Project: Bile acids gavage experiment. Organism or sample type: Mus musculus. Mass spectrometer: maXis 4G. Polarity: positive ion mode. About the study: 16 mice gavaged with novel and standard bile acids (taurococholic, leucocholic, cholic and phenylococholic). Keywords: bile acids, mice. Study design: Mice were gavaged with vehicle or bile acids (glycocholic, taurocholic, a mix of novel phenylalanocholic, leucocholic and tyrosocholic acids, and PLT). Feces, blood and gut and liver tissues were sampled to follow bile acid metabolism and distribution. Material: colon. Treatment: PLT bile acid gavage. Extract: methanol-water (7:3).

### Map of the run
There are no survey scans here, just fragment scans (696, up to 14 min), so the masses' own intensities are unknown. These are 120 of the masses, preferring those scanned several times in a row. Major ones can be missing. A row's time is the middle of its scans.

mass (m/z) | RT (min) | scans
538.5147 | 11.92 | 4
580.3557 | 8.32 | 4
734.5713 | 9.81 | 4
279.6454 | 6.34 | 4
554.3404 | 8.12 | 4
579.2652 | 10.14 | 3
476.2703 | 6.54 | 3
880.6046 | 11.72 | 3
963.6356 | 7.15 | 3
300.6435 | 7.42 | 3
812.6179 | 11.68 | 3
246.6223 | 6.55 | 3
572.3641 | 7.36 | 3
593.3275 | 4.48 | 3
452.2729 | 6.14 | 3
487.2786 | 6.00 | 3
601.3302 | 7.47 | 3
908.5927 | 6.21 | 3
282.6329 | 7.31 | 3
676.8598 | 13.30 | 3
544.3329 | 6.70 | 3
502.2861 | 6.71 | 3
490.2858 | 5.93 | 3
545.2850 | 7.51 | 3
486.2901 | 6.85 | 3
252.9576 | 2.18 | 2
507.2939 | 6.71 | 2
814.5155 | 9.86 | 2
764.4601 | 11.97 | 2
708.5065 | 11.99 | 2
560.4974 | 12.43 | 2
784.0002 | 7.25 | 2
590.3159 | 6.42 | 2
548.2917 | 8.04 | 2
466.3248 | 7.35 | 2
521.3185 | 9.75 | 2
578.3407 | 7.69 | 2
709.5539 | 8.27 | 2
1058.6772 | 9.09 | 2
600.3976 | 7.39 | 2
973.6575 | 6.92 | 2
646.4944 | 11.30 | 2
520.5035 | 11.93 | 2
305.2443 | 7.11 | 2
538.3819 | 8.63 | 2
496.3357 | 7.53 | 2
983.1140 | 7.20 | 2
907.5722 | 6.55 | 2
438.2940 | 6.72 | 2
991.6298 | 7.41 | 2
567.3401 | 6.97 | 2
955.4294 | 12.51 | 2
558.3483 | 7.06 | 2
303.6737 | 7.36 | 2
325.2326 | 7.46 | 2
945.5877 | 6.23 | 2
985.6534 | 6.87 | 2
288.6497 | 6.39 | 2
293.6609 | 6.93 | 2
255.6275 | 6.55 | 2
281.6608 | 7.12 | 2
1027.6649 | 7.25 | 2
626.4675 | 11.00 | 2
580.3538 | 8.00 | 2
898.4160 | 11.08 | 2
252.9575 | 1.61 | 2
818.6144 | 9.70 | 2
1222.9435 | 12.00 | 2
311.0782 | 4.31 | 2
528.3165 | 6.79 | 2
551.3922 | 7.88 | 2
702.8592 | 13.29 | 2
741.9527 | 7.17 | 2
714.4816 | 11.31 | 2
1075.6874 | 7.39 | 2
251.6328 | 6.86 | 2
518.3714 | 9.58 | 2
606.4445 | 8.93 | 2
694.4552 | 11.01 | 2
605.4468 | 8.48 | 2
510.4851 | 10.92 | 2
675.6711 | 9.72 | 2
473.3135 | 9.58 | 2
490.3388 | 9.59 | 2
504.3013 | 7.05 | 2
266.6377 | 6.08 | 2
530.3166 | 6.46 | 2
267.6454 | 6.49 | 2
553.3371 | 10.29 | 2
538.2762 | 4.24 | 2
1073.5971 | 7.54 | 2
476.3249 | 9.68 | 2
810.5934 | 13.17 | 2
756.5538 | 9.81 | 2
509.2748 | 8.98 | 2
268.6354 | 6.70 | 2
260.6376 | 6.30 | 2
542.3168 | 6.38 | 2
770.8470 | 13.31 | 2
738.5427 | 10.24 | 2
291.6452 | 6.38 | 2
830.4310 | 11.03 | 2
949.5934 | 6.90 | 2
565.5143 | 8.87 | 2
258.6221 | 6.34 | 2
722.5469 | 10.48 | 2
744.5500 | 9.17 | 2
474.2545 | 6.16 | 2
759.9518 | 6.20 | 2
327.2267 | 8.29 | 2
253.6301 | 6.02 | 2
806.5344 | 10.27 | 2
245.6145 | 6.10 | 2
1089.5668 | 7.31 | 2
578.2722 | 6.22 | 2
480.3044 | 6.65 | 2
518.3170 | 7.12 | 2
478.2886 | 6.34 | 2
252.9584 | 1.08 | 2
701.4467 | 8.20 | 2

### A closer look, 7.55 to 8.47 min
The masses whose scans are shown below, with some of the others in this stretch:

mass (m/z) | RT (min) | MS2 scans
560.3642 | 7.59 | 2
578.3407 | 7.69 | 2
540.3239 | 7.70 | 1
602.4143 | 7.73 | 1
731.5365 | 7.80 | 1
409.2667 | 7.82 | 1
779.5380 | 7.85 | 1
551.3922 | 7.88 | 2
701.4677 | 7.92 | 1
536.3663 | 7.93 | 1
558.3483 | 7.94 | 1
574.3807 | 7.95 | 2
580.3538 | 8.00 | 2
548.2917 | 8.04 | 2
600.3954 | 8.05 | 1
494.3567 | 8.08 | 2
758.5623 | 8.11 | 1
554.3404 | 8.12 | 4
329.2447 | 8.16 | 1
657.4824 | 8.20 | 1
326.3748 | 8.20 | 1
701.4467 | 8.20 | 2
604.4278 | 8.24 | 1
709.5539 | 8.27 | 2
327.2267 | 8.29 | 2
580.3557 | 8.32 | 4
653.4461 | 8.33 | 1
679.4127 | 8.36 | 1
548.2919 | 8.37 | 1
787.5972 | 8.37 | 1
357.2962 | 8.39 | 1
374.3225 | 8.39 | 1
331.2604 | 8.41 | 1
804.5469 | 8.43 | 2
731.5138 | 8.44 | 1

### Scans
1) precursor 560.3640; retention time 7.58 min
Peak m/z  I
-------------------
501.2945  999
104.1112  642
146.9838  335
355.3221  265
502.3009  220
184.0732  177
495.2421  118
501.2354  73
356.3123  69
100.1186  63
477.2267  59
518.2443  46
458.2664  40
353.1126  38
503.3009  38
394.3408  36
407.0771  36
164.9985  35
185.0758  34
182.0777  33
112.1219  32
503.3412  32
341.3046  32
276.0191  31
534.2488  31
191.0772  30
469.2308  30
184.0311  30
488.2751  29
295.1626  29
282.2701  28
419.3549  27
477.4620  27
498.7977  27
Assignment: A weak lead: LPC 19:0, C27H56NO7P, [M+Na]+.
Peak formulas, by exact mass:
146.9838: C4H4O4P+
355.3221: C22H43O3+
458.2664: C21H42NNaO6P+ (C6H14O lost)
501.2945: C24H47NaO7P+ (C3H9N lost)

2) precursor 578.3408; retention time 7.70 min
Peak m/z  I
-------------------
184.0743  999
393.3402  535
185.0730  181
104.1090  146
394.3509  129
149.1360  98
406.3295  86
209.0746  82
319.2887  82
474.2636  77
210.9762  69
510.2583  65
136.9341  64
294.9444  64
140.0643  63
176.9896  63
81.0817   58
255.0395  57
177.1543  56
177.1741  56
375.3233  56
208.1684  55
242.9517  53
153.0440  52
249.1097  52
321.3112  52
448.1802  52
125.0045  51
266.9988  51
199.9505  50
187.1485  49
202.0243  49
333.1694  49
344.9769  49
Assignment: C28H53NO9P+; most likely C28H52NO9P as [M+H]+. No structure assigned. Likely class: Glycerophospholipids.
Peak formulas, by exact mass:
187.1485: C14H19+
474.2636: C23H41NO7P+ (C5H12O2 lost)

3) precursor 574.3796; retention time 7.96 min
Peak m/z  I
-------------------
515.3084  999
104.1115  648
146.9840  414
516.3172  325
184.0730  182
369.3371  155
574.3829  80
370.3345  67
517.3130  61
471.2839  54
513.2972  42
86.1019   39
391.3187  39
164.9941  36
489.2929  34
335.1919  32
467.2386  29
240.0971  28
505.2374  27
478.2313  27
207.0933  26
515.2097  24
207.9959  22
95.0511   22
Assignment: The ion is C28H58NNaO7P+. This scan alone may not settle the call.

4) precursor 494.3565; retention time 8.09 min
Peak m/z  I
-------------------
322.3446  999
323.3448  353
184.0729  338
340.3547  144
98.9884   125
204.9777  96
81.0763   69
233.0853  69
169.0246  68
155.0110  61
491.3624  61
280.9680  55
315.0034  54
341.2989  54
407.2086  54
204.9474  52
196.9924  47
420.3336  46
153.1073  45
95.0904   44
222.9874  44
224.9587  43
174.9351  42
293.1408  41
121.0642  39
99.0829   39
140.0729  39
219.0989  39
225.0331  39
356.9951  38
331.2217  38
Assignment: The ion is C25H53NO6P+. This scan alone may not settle the call.

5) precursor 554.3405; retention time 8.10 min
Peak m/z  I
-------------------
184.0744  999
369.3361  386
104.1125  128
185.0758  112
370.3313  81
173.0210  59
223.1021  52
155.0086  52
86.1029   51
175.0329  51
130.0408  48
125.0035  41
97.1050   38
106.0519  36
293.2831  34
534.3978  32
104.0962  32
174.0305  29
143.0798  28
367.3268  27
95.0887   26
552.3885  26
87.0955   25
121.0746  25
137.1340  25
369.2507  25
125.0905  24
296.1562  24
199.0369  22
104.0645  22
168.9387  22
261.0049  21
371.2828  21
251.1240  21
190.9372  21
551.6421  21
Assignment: Probably LPS 20:0, C26H52NO9P, as [M+H]+. This scan alone may not settle the call.
Peak formulas, by exact mass:
173.0210: C3H10O6P+
369.3361: C23H45O3+ (C3H8NO6P lost)
370.3313: C22H44NO3+ (C4H9O6P lost)

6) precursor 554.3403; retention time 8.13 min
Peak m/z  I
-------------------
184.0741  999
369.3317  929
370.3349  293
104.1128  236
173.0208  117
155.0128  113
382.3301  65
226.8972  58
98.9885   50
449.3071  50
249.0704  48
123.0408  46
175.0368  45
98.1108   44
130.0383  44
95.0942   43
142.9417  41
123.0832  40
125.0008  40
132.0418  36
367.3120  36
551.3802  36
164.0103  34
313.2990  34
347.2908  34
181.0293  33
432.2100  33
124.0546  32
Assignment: The ion is C26H53NO9P+. This scan alone may not settle the call.

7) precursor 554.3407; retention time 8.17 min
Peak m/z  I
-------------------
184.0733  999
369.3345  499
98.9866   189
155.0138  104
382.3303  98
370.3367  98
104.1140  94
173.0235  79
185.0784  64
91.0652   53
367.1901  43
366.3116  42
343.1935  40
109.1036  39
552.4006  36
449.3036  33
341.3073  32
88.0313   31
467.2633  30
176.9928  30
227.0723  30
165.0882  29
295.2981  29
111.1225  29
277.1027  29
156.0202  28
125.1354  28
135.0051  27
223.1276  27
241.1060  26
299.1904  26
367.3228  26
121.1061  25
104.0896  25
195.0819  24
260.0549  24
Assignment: Probably LPS 20:0, C26H52NO9P, as [M+H]+. This scan alone may not settle the call.
Peak formulas, by exact mass:
367.1901: C16H32O7P+ (C10H21NO2 lost)

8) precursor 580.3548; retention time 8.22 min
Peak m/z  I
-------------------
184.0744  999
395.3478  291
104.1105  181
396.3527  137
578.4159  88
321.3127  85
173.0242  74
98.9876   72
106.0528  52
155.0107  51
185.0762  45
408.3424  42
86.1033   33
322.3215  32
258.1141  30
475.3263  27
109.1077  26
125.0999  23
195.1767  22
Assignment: C28H55NO9P+; most likely C28H54NO9P as [M+H]+. No structure assigned. Likely class: Glycerophospholipids. This scan alone may not settle the call.
Peak formulas, by exact mass:
155.0107: C3H8O5P+

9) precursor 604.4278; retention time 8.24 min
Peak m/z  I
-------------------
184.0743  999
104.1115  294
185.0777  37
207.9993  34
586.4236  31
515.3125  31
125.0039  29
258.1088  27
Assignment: Probably PC O-24:2, C32H62NO7P, as [M+H]+. This scan alone may not settle the call.

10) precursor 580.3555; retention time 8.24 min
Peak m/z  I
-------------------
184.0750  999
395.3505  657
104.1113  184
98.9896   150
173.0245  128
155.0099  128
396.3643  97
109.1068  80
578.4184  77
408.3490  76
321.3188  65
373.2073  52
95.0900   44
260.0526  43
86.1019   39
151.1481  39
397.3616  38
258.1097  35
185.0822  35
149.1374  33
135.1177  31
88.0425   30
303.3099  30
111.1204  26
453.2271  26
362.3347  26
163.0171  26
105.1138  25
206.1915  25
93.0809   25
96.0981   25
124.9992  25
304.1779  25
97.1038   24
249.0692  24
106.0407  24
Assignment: C28H55NO9P+; most likely C28H54NO9P as [M+H]+. No structure assigned. Likely class: Glycerophospholipids. This scan alone may not settle the call.
Peak formulas, by exact mass:
155.0099: C3H8O5P+
260.0526: C6H15NO8P+
408.3490: C25H46NO3+ (C3H9O6P lost)

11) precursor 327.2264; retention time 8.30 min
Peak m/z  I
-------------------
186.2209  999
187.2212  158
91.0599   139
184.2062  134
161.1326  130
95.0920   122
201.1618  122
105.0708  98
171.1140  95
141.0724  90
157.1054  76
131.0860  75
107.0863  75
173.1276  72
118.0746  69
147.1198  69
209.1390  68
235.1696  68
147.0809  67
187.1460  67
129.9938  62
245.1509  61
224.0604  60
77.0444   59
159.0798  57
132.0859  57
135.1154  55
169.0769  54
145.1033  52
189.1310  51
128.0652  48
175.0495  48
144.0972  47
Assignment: Tentative composition C20H32NaO2+. This scan alone may not settle the call. Much of the strong signal is not assigned to this ion.

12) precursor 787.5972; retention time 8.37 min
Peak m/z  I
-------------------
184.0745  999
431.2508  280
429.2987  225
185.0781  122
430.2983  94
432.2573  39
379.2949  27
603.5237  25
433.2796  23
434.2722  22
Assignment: Tentative composition C44H85NO8P+. Likely class: Glycerophospholipids. The selected precursor is its M+1 isotope peak.

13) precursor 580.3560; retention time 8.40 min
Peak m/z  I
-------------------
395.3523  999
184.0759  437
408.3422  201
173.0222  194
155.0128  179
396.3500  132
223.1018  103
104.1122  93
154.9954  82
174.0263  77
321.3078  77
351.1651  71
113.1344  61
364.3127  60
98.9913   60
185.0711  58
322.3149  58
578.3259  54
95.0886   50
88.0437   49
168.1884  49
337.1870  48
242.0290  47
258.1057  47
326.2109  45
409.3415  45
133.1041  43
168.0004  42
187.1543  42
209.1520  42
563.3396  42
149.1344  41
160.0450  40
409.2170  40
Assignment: Probably LPS 22:1, C28H54NO9P, as [M+H]+.
Peak formulas, by exact mass:
173.0222: C3H10O6P+
326.2109: C14H33NO5P+
395.3523: C25H47O3+ (C3H8NO6P lost)

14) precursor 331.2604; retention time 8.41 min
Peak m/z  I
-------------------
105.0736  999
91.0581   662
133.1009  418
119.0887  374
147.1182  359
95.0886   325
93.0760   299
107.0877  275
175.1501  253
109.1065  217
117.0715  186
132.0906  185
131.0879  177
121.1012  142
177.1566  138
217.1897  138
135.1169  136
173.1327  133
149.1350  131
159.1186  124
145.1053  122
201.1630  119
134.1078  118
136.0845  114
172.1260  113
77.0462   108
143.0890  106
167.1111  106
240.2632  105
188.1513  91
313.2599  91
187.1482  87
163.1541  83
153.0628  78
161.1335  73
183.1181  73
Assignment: The ion is C22H35O2+. Much of the strong signal is not assigned to this ion.

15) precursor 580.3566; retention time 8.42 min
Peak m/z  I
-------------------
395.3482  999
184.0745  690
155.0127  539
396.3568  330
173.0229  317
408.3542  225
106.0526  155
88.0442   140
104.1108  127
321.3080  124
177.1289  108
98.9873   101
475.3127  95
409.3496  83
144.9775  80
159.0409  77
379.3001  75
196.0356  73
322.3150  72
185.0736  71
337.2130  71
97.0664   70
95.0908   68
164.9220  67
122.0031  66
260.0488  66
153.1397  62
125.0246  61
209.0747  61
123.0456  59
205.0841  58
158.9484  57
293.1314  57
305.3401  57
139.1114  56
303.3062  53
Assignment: The ion is C28H55NO9P+. This scan alone may not settle the call.

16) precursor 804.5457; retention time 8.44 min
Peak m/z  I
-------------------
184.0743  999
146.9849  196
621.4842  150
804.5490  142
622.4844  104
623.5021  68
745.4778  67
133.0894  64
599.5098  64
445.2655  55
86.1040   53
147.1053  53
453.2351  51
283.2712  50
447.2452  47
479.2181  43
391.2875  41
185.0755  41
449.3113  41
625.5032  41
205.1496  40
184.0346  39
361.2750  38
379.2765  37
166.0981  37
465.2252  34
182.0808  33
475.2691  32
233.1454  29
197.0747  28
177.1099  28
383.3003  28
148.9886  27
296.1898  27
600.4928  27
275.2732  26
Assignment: C46H79NO8P+; most likely C46H78NO8P as [M+H]+. No structure assigned. Likely class: Glycerophospholipids.
Peak formulas, by exact mass:
146.9849: C4H4O4P+
479.2181: C25H36O7P+
621.4842: C34H70O7P+ (C12H9NO lost)
804.5490: precursor

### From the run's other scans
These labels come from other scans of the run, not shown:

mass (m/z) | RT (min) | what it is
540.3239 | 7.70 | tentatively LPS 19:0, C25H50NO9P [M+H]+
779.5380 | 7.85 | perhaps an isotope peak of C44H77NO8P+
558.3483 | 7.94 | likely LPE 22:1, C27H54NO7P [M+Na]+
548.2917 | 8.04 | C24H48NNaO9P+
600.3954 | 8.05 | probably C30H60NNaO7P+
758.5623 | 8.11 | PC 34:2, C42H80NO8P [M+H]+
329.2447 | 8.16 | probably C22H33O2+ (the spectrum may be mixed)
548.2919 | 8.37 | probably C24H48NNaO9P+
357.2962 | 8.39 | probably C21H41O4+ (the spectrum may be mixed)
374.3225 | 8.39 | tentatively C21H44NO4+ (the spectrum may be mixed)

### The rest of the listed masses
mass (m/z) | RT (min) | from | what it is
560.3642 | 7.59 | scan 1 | tentatively LPC 19:0, C27H56NO7P [M+Na]+
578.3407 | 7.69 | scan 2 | probably C28H52NO9P [M+H]+
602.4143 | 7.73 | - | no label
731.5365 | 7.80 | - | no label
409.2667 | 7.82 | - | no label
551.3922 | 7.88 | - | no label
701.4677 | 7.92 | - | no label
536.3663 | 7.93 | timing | probably [M+H]+ of the molecule that gives 558.3483 (likely LPE 22:1)
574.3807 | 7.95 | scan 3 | probably C28H58NNaO7P+
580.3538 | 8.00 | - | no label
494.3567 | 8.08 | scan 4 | probably C25H53NO6P+
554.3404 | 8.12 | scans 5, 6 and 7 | likely LPS 20:0, C26H52NO9P [M+H]+
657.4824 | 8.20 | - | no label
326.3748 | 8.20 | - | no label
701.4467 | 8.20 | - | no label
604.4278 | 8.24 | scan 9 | likely PC O-24:2, C32H62NO7P [M+H]+
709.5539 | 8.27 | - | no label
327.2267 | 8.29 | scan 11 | tentatively C20H32NaO2+ (the spectrum may be mixed)
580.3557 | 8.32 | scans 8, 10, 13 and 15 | likely LPS 22:1, C28H54NO9P [M+H]+
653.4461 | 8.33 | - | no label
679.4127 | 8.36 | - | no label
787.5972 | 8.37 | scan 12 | perhaps an isotope peak of C44H85NO8P+
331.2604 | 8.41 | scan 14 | probably C22H35O2+ (the spectrum may be mixed)
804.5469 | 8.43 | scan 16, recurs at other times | probably C46H78NO8P [M+H]+ (perhaps background, or a peak's tail)
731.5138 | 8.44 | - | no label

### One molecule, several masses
- At 7.94 min, 2 masses probably come from one molecule, likely LPE 22:1 (C27H54NO7P): 558.3483 [M+Na]+ and 536.3663 [M+H]+.